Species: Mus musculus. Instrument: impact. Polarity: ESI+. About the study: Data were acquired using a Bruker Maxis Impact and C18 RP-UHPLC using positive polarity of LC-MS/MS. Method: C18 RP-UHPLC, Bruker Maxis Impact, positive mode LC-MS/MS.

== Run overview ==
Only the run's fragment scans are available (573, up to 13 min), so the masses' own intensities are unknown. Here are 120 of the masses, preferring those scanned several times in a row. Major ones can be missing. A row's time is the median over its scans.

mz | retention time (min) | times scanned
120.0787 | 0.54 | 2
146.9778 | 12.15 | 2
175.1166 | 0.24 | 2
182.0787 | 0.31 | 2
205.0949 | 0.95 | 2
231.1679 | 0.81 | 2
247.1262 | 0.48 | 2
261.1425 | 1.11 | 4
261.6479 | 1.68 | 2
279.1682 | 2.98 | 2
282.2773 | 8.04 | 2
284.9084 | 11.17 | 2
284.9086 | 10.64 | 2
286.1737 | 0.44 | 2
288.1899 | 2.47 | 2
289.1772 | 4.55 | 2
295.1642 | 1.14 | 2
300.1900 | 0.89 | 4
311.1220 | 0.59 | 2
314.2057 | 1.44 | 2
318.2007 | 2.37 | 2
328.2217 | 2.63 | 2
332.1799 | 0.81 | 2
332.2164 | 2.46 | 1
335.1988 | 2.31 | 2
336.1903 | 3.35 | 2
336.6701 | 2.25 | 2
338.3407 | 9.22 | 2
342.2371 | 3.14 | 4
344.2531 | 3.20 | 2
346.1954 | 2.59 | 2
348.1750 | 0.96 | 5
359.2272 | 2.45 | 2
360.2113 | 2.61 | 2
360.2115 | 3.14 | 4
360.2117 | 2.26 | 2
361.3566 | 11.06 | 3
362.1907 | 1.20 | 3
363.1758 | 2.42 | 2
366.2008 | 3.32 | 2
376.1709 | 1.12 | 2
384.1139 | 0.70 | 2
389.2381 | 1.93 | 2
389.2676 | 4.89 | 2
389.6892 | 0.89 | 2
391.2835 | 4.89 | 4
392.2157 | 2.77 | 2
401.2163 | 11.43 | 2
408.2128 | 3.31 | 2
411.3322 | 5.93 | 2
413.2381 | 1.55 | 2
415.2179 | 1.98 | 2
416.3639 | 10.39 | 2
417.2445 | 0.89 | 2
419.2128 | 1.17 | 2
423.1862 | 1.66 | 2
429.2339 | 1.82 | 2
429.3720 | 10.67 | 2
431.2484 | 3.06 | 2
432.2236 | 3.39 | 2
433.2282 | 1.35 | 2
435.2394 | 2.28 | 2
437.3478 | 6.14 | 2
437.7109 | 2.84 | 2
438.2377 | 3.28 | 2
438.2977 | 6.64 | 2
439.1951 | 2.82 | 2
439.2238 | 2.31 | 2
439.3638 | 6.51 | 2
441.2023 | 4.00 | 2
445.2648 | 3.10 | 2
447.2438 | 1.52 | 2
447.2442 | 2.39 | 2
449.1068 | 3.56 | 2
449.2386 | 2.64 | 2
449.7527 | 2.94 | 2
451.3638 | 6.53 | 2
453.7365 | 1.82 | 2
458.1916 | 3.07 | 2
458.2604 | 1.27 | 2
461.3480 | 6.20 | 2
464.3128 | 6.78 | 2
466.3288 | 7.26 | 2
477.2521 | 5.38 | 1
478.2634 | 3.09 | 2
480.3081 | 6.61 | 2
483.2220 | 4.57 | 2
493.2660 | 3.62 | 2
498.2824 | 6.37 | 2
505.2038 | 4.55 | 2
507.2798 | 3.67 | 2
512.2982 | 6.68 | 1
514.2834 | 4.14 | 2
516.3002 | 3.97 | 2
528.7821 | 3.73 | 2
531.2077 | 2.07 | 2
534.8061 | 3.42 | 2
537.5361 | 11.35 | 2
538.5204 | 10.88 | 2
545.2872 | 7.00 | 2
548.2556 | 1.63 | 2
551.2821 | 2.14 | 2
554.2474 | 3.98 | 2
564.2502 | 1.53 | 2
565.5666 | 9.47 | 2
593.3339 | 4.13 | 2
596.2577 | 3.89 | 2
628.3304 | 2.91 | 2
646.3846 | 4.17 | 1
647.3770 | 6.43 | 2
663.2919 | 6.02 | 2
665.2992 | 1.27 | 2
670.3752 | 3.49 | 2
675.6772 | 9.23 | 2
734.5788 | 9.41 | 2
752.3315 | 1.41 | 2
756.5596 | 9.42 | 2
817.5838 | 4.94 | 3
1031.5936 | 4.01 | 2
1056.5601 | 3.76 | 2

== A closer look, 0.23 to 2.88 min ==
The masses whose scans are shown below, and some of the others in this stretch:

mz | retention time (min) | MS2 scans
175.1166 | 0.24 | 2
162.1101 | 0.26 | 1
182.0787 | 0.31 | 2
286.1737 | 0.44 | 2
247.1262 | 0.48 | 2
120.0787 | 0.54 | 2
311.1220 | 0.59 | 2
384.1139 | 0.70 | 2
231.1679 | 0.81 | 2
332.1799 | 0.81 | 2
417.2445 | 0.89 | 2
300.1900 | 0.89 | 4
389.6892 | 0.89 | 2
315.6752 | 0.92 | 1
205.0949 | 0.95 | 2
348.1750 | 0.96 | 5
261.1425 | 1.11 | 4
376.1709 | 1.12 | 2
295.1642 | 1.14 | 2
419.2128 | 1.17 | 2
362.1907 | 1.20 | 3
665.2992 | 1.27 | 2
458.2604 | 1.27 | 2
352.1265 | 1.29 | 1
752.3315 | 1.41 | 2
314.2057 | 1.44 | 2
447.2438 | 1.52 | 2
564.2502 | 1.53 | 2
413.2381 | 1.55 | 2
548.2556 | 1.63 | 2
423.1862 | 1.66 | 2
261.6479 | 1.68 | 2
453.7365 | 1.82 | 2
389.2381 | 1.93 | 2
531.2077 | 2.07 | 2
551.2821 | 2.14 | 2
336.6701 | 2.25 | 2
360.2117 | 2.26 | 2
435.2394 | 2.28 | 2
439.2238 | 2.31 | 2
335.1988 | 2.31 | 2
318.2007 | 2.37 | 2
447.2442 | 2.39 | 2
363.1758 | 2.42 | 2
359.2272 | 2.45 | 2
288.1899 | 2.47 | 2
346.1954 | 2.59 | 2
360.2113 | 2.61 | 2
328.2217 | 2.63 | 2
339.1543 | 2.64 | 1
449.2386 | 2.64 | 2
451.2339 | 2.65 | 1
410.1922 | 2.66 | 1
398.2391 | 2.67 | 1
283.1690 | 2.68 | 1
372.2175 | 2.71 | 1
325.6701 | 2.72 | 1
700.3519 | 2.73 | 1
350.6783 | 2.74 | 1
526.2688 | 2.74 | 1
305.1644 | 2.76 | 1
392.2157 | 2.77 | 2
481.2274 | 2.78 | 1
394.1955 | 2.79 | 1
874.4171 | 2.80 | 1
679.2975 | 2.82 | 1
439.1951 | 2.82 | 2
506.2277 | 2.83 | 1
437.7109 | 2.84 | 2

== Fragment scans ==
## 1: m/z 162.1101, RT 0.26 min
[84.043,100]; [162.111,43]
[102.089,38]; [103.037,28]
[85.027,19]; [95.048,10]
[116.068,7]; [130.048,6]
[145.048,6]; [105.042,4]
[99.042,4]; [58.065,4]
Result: Composition C7H16NO3+; not identified further.
Annotated peaks:
- 162.111 C7H16NO3+ precursor
- 116.068 C5H10NO2+ loss of C2H6O
- 103.037 C4H7O3+ loss of C3H9N
- 102.089 C5H12NO+ loss of C2H4O2
- 95.048 C6H7O+
- 85.027 C4H5O2+
- 84.043 C4H6NO+

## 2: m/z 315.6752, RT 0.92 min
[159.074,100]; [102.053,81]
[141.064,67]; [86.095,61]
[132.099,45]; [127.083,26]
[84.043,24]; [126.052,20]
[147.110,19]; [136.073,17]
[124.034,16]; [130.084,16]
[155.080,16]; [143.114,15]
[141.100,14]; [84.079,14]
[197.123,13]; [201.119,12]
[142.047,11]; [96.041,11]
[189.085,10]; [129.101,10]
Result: By mass alone: 102.053 C4H8NO2+, 86.095 C5H12N+, 84.079 C5H10N+. Commonly read as 86.095 (leucine or isoleucine immonium), though other structures fit.

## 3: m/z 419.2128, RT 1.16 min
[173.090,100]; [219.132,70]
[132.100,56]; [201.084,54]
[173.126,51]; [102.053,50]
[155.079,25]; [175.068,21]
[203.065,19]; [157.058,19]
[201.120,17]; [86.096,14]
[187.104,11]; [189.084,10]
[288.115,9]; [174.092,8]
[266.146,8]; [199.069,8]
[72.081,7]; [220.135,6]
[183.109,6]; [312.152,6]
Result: C17H31N4O8+; most likely C17H30N4O8 as [M+H]+. No structure assigned. This scan alone may not settle the call.
Annotated peaks:
- 312.152 C14H22N3O5+
- 288.115 C11H18N3O6+
- 266.146 C13H20N3O3+
- 219.132 C9H19N2O4+
- 203.065 C7H11N2O5+
- 201.120 C9H17N2O3+
- 201.084 C8H13N2O4+
- 199.069 C8H11N2O4+
- 189.084 C7H13N2O4+
- 187.104 C8H15N2O3+
- 175.068 C6H11N2O4+
- 173.126 C8H17N2O2+
- 173.090 C7H13N2O3+
- 157.058 C6H9N2O3+
- 155.079 C7H11N2O2+
- 132.100 C6H14NO2+
- 102.053 C4H8NO2+
- 86.096 C5H12N+
- 72.081 C4H10N+

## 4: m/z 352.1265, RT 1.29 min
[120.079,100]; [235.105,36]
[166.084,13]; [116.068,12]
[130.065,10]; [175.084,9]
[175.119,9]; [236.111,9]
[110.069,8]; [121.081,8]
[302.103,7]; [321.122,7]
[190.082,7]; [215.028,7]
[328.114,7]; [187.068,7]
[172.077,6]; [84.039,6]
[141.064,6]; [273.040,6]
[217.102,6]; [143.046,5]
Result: By mass alone: 130.065 C9H8N+.

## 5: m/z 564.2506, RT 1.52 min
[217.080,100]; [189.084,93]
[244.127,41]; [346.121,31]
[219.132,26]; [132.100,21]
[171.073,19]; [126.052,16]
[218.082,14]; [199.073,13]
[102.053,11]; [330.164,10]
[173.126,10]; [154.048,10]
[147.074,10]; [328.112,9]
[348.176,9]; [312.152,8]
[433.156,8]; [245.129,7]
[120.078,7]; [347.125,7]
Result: By mass alone: 102.053 C4H8NO2+.

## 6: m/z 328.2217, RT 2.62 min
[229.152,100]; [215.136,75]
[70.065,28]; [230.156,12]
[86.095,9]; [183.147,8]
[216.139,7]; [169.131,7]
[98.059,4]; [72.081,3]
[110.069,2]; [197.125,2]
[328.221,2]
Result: [M+H]+ of C16H29N3O4; a weak lead is CCC(C)C(NC(=O)C1CCCN1C(=O)C(N)C(C)C)C(=O)O or something close to it.
Annotated peaks:
- 328.221 C16H30N3O4+ precursor
- 229.152 C11H21N2O3+ loss of C5H9NO
- 215.136 C10H19N2O3+
- 183.147 C10H19N2O+
- 169.131 C9H17N2O+
- 86.095 C5H12N+
- 70.065 C4H8N+
Chance of each structure for C16H29N3O4 [M+H]+:
- CCC(C)C(NC(=O)C1CCCN1C(=O)C(N)C(C)C)C(=O)O, p=0.32
- Diprotin B, CC(C)CC(NC(=O)C1CCCN1C(=O)C(N)C(C)C)C(=O)O, p=0.21
- Ile-Pro-Val, CCC(C)C(N)C(=O)N1CCCC1C(=O)NC(C(=O)O)C(C)C, p=0.04
- not listed, p=0.43

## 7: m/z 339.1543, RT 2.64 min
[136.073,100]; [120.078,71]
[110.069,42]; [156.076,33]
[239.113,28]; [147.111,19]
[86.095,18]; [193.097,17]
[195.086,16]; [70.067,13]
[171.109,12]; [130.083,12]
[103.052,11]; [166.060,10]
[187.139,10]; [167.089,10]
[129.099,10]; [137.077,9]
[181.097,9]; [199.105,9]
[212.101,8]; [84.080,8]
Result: Losses from the precursor: C6H10O4 to 193.097, C8H13NO5 to 136.073. By mass alone: 86.095 C5H12N+, 84.080 C5H10N+. Commonly read as 86.095 (leucine or isoleucine immonium), though other structures fit.

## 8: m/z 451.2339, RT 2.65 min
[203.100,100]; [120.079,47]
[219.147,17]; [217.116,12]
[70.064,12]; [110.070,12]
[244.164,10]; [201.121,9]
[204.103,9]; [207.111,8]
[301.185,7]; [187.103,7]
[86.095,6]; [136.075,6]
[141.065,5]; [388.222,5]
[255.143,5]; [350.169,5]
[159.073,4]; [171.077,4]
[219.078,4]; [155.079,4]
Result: By mass alone: 86.095 C5H12N+, 70.064 C4H8N+. Candidate ion formulas, none certain: C25H31N4O4+, score 0.13.

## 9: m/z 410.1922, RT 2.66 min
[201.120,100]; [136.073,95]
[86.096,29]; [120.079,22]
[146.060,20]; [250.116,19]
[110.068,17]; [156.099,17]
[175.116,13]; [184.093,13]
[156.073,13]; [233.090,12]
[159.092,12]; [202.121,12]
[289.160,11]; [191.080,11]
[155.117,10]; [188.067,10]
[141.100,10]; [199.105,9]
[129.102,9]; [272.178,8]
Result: C19H28N3O7+; most likely C19H27N3O7 as [M+H]+. No structure assigned. Likely class: Polypeptides.
Annotated peaks:
- 250.116 C12H16N3O3+
- 233.090 C12H13N2O3+
- 201.120 C9H17N2O3+
- 199.105 C9H15N2O3+
- 191.080 C10H11N2O2+
- 188.067 C11H10NO2+
- 156.099 C8H14NO2+
- 155.117 C8H15N2O+
- 146.060 C9H8NO+
- 141.100 C7H13N2O+
- 136.073 C8H10NO+
- 129.102 C6H13N2O+
- 86.096 C5H12N+

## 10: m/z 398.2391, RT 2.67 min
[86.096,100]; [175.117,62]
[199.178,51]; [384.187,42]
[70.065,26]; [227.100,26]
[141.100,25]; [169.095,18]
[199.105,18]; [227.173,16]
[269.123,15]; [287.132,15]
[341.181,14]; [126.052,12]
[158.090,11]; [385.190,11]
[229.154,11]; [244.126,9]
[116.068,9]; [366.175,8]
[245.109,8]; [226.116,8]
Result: Best ion formula, uncertain: C18H32N5O5+. This spectrum alone may not be enough to confirm it.
Annotated peaks:
- 287.132 C11H19N4O5+
- 245.109 C10H17N2O5+
- 244.126 C10H18N3O4+
- 229.154 C11H21N2O3+
- 227.173 C12H23N2O2+
- 227.100 C10H15N2O4+
- 226.116 C10H16N3O3+
- 199.178 C11H23N2O+
- 199.105 C9H15N2O3+
- 175.117 C6H15N4O2+
- 169.095 C8H13N2O2+
- 158.090 C6H12N3O2+
- 141.100 C7H13N2O+
- 86.096 C5H12N+
- 70.065 C4H8N+

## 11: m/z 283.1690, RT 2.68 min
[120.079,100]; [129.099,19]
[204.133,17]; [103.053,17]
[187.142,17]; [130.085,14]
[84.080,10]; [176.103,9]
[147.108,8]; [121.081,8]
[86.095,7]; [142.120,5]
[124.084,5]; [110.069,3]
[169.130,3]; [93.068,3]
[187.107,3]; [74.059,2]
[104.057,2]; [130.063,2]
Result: By mass alone: 103.053 C8H7+, 86.095 C5H12N+, 84.080 C5H10N+.

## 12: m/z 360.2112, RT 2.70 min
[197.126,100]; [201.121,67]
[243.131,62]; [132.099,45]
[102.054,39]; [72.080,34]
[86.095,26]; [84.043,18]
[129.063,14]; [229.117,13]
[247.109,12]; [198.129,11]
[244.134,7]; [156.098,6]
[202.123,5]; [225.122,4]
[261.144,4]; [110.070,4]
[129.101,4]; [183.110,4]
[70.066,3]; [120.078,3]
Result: C16H30N3O6+; most likely C16H29N3O6 as [M+H]+. No structure assigned.
Annotated peaks:
- 261.144 C11H21N2O5+ loss of C5H9NO
- 243.131 C11H19N2O4+
- 229.117 C10H17N2O4+
- 225.122 C11H17N2O3+
- 201.121 C9H17N2O3+
- 197.126 C10H17N2O2+
- 132.099 C6H14NO2+
- 129.063 C5H9N2O2+
- 102.054 C4H8NO2+
- 86.095 C5H12N+
- 84.043 C4H6NO+
- 72.080 C4H10N+
Chance of each structure for C16H29N3O6 [M+H]+:
- Val-Glu-Leu, CC(C)CC(NC(=O)C(CCC(=O)O)NC(=O)C(N)C(C)C)C(=O)O, p=0.11
- Glu-Leu-Val, CC(C)CC(NC(=O)C(N)CCC(=O)O)C(=O)NC(C(=O)O)C(C)C, p=0.06
- Val-Glu-Ile, CCC(C)C(NC(=O)C(CCC(=O)O)NC(=O)C(N)C(C)C)C(=O)O, p=0.06
- Glu-Val-Leu, CC(C)CC(NC(=O)C(NC(=O)C(N)CCC(=O)O)C(C)C)C(=O)O, p=0.04
- Glu-Ile-Val, CCC(C)C(NC(=O)C(N)CCC(=O)O)C(=O)NC(C(=O)O)C(C)C, p=0.03
- not listed, p=0.70

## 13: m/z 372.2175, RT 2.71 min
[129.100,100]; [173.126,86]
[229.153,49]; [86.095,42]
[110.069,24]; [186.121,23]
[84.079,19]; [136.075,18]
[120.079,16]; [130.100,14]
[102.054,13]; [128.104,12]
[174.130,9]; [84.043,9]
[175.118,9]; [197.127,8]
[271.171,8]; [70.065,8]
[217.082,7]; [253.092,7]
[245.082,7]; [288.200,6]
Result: By mass alone: 102.054 C4H8NO2+, 86.095 C5H12N+, 84.079 C5H10N+, 70.065 C4H8N+. Commonly read as 86.095 (leucine or isoleucine immonium), 84.079 (lysine or pipecolate immonium), though other structures fit.

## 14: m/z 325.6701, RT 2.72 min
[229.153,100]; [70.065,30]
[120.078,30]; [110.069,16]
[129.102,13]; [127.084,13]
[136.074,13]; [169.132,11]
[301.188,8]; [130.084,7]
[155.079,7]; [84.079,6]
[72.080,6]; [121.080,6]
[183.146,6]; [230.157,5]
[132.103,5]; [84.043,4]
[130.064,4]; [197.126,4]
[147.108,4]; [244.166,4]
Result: By mass alone: 84.079 C5H10N+, 72.080 C4H10N+, 70.065 C4H8N+. Commonly read as 70.065 (proline immonium), though other structures fit.

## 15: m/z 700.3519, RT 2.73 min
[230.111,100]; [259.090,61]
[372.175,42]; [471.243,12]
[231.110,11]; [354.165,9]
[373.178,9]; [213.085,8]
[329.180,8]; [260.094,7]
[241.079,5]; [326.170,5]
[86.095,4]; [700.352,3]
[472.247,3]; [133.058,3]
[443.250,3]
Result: [M+H]+ of C30H49N7O12; a weak lead is CCC(C)C(NC(=O)C(CCC(=O)O)NC(=O)C(N)CCC(=O)O)C(=O)NC(C(=O)N1CCCC1C(=O)NC(CC(N)=O)C(=O)O)C(C)C or something close to it.
Annotated peaks:
- 231.110 C13H15N2O2+
- 86.095 C5H12N+
Chance of each structure for C30H49N7O12 [M+H]+:
- CCC(C)C(NC(=O)C(CCC(=O)O)NC(=O)C(N)CCC(=O)O)C(=O)NC(C(=O)N1CCCC1C(=O)NC(CC(N)=O)C(=O)O)C(C)C, p=0.33
- not listed, p=0.67

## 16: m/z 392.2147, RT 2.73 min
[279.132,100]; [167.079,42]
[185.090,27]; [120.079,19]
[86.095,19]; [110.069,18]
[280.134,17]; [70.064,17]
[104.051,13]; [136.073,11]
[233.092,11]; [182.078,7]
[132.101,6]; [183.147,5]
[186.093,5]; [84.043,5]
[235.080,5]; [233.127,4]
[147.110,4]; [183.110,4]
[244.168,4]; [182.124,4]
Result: [M+H]+ of C20H29N3O5; a weak lead is Ile-Pro-Tyr, CCC(C)C(N)C(=O)N1CCCC1C(=O)NC(Cc1ccc(O)cc1)C(=O)O or something close to it.
Annotated peaks:
- 279.132 C14H19N2O4+
- 244.168 C16H22NO+
- 233.127 C13H17N2O2+
- 233.092 C17H13O+
- 185.090 C8H13N2O3+
- 183.147 C10H19N2O+
- 183.110 C9H15N2O2+
- 182.078 C9H12NO3+
- 167.079 C8H11N2O2+
- 147.110 C6H15N2O2+
- 136.073 C8H10NO+
- 132.101 C6H14NO2+
- 110.069 C5H8N3+
- 86.095 C5H12N+
- 84.043 C4H6NO+
- 70.064 C4H8N+

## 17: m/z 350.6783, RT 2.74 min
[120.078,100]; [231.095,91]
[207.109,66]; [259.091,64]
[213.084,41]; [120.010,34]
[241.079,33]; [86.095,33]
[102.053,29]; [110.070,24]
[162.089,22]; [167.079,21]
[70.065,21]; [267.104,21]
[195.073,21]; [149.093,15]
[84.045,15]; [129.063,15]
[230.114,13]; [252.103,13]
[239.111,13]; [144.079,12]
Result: By mass alone: 102.053 C4H8NO2+, 86.095 C5H12N+, 84.045 C4H6NO+, 70.065 C4H8N+. Commonly read as 86.095 (leucine or isoleucine immonium), 70.065 (proline immonium), though other structures fit.

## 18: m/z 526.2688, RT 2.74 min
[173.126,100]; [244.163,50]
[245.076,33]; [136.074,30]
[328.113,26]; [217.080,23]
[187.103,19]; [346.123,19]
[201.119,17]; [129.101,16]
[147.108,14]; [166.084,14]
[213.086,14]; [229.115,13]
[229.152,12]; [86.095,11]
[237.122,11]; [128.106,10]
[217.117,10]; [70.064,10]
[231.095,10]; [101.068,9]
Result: By mass alone: 86.095 C5H12N+, 70.064 C4H8N+.

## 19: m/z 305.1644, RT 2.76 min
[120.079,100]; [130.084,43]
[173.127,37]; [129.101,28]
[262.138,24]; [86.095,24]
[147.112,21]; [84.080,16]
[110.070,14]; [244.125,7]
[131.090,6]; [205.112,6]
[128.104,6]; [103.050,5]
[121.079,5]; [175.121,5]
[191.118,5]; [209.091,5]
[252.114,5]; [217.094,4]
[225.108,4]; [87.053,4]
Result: By mass alone: 86.095 C5H12N+, 84.080 C5H10N+. Commonly read as 86.095 (leucine or isoleucine immonium), 84.080 (lysine or pipecolate immonium), though other structures fit.

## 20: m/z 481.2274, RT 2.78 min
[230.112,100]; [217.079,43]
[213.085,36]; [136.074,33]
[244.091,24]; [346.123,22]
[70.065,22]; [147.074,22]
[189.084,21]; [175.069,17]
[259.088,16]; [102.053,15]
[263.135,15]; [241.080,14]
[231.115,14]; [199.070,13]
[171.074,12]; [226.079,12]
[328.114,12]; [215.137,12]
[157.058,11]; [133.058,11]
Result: C22H33N4O8+; most likely C22H32N4O8 as [M+H]+. No structure assigned. Likely class: Polypeptides. This scan alone may not settle the call.
Annotated peaks:
- 263.135 C14H19N2O3+
- 259.088 C10H15N2O6+
- 241.080 C10H13N2O5+
- 230.112 C9H16N3O4+
- 226.079 C9H12N3O4+
- 217.079 C8H13N2O5+
- 215.137 C10H19N2O3+
- 213.085 C9H13N2O4+
- 199.070 C8H11N2O4+
- 189.084 C7H13N2O4+
- 175.069 C6H11N2O4+
- 171.074 C7H11N2O3+
- 157.058 C6H9N2O3+
- 147.074 C5H11N2O3+
- 136.074 C8H10NO+
- 102.053 C4H8NO2+
- 70.065 C4H8N+
Chance of each structure for C22H32N4O8 [M+H]+:
- CC(C)CC(NC(=O)C(N)CC(=O)O)C(=O)NC(Cc1ccc(O)cc1)C(=O)NC(C)C(=O)O (in silico), p=0.06
- CCC(C)C(NC(=O)C(N)CC(=O)O)C(=O)NC(Cc1ccc(O)cc1)C(=O)NC(C)C(=O)O (in silico), p=0.05
- not listed, p=0.89

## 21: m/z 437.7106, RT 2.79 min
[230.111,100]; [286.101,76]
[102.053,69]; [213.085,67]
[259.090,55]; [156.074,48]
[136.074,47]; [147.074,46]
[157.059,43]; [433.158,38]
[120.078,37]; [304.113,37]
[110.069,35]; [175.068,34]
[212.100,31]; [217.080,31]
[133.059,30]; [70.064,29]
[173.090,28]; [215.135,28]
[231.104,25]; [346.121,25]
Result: By mass alone: 147.074 C5H11N2O3+, 102.053 C4H8NO2+, 70.064 C4H8N+. Commonly read as 70.064 (proline immonium), though other structures fit.

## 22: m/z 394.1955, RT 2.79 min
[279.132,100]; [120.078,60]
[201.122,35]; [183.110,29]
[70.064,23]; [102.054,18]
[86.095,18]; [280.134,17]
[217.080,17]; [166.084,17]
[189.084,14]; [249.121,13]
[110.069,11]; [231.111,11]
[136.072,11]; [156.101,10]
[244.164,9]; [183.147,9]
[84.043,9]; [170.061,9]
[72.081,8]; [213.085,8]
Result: Best ion formula, uncertain: C19H28N3O6+.
Annotated peaks:
- 279.132 C14H19N2O4+
- 249.121 C13H17N2O3+
- 244.164 C11H22N3O3+
- 231.111 C13H15N2O2+
- 217.080 C8H13N2O5+
- 213.085 C9H13N2O4+
- 201.122 C9H17N2O3+
- 189.084 C7H13N2O4+
- 183.147 C10H19N2O+
- 183.110 C9H15N2O2+
- 166.084 C9H12NO2+
- 156.101 C8H14NO2+
- 110.069 C5H8N3+
- 102.054 C4H8NO2+
- 86.095 C5H12N+
- 84.043 C4H6NO+
- 72.081 C4H10N+
- 70.064 C4H8N+

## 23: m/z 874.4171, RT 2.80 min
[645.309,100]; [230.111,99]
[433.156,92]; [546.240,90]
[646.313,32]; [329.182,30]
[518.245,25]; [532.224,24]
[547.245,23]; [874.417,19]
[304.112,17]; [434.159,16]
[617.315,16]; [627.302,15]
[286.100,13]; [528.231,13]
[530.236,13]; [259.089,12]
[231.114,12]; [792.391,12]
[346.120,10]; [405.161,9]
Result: Best ion formula, uncertain: C36H60N9O16+.
Annotated peaks:
- 792.391 C33H58N7O15+ loss of C3H2N2O

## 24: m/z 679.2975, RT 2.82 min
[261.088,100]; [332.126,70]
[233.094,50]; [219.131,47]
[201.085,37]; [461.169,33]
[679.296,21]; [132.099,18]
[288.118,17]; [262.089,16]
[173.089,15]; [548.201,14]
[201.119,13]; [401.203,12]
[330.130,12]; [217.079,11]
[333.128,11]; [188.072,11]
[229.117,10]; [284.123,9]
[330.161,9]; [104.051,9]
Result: Candidate ion formulas, none certain: C40H43N2O8+, score 0.10.

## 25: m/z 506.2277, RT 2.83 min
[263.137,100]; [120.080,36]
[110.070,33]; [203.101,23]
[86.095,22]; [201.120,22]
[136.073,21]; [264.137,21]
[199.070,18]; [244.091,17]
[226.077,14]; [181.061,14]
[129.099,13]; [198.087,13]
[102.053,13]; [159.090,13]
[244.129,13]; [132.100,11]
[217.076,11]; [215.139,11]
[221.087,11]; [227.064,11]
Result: By mass alone: 102.053 C4H8NO2+, 86.095 C5H12N+. Commonly read as 86.095 (leucine or isoleucine immonium), though other structures fit.

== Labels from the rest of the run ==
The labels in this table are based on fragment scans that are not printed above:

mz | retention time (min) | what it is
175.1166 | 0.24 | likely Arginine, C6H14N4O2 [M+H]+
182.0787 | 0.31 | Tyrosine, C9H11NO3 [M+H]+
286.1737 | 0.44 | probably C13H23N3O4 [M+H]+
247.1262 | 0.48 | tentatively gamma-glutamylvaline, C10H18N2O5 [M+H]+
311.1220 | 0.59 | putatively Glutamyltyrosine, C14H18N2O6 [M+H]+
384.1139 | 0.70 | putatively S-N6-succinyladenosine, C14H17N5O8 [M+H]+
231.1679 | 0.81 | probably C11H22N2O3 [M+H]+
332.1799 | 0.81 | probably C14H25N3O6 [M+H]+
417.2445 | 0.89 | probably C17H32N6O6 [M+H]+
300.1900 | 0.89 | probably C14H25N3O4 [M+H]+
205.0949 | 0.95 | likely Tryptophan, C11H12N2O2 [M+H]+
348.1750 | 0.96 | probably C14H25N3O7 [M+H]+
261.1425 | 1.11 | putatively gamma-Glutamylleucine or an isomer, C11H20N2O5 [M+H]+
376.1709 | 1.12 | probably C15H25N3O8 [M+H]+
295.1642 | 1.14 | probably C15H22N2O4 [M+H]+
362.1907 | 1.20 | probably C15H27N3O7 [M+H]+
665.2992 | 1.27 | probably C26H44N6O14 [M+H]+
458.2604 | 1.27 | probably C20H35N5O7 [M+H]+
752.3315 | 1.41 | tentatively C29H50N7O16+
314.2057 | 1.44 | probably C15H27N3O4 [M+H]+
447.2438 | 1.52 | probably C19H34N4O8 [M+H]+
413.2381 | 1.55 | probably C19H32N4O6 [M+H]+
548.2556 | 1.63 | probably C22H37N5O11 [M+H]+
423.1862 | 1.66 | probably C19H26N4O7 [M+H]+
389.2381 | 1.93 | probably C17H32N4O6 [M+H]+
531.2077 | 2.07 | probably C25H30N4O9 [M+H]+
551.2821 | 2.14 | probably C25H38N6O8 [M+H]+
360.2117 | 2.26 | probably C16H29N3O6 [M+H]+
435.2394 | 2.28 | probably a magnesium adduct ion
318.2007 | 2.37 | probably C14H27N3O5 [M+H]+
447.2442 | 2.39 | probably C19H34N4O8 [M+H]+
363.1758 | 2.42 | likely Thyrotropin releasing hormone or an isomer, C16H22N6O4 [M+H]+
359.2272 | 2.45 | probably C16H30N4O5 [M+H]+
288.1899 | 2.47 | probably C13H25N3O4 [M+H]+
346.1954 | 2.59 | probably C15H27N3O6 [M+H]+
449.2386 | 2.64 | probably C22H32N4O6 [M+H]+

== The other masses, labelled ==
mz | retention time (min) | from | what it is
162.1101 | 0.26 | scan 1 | C7H16NO3+
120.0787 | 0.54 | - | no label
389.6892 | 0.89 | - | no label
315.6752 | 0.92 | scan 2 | no label
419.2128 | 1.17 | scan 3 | probably C17H30N4O8 [M+H]+
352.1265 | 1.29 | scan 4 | no label
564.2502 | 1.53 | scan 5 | no label
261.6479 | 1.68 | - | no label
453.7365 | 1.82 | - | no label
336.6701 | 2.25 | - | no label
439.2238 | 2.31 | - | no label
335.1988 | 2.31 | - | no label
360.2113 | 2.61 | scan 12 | probably C16H29N3O6 [M+H]+
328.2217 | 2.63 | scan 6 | tentatively CCC(C)C(NC(=O)C1CCCN1C(=O)C(N)C(C)C)C(=O)O or an isomer, C16H29N3O4 [M+H]+
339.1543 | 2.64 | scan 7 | no label
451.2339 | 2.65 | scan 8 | no label
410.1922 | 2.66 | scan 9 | probably C19H27N3O7 [M+H]+
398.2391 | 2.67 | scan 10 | tentatively C18H32N5O5+
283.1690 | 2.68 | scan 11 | no label
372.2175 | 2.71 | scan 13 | no label
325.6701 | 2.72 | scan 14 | no label
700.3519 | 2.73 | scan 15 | tentatively CCC(C)C(NC(=O)C(CCC(=O)O)NC(=O)C(N)CCC(=O)O)C(=O)NC(C(=O)N1CCCC1C(=O)NC(CC(N)=O)C(=O)O)C(C)C or an isomer, C30H49N7O12 [M+H]+
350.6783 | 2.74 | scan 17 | no label
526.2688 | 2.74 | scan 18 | no label
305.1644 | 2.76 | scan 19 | no label
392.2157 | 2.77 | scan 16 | tentatively Ile-Pro-Tyr or an isomer, C20H29N3O5 [M+H]+
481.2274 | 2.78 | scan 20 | probably C22H32N4O8 [M+H]+
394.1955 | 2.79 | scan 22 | tentatively C19H28N3O6+
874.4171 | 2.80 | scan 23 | tentatively C36H60N9O16+
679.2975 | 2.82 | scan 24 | no label
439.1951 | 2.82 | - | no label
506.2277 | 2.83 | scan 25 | no label
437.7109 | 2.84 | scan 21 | no label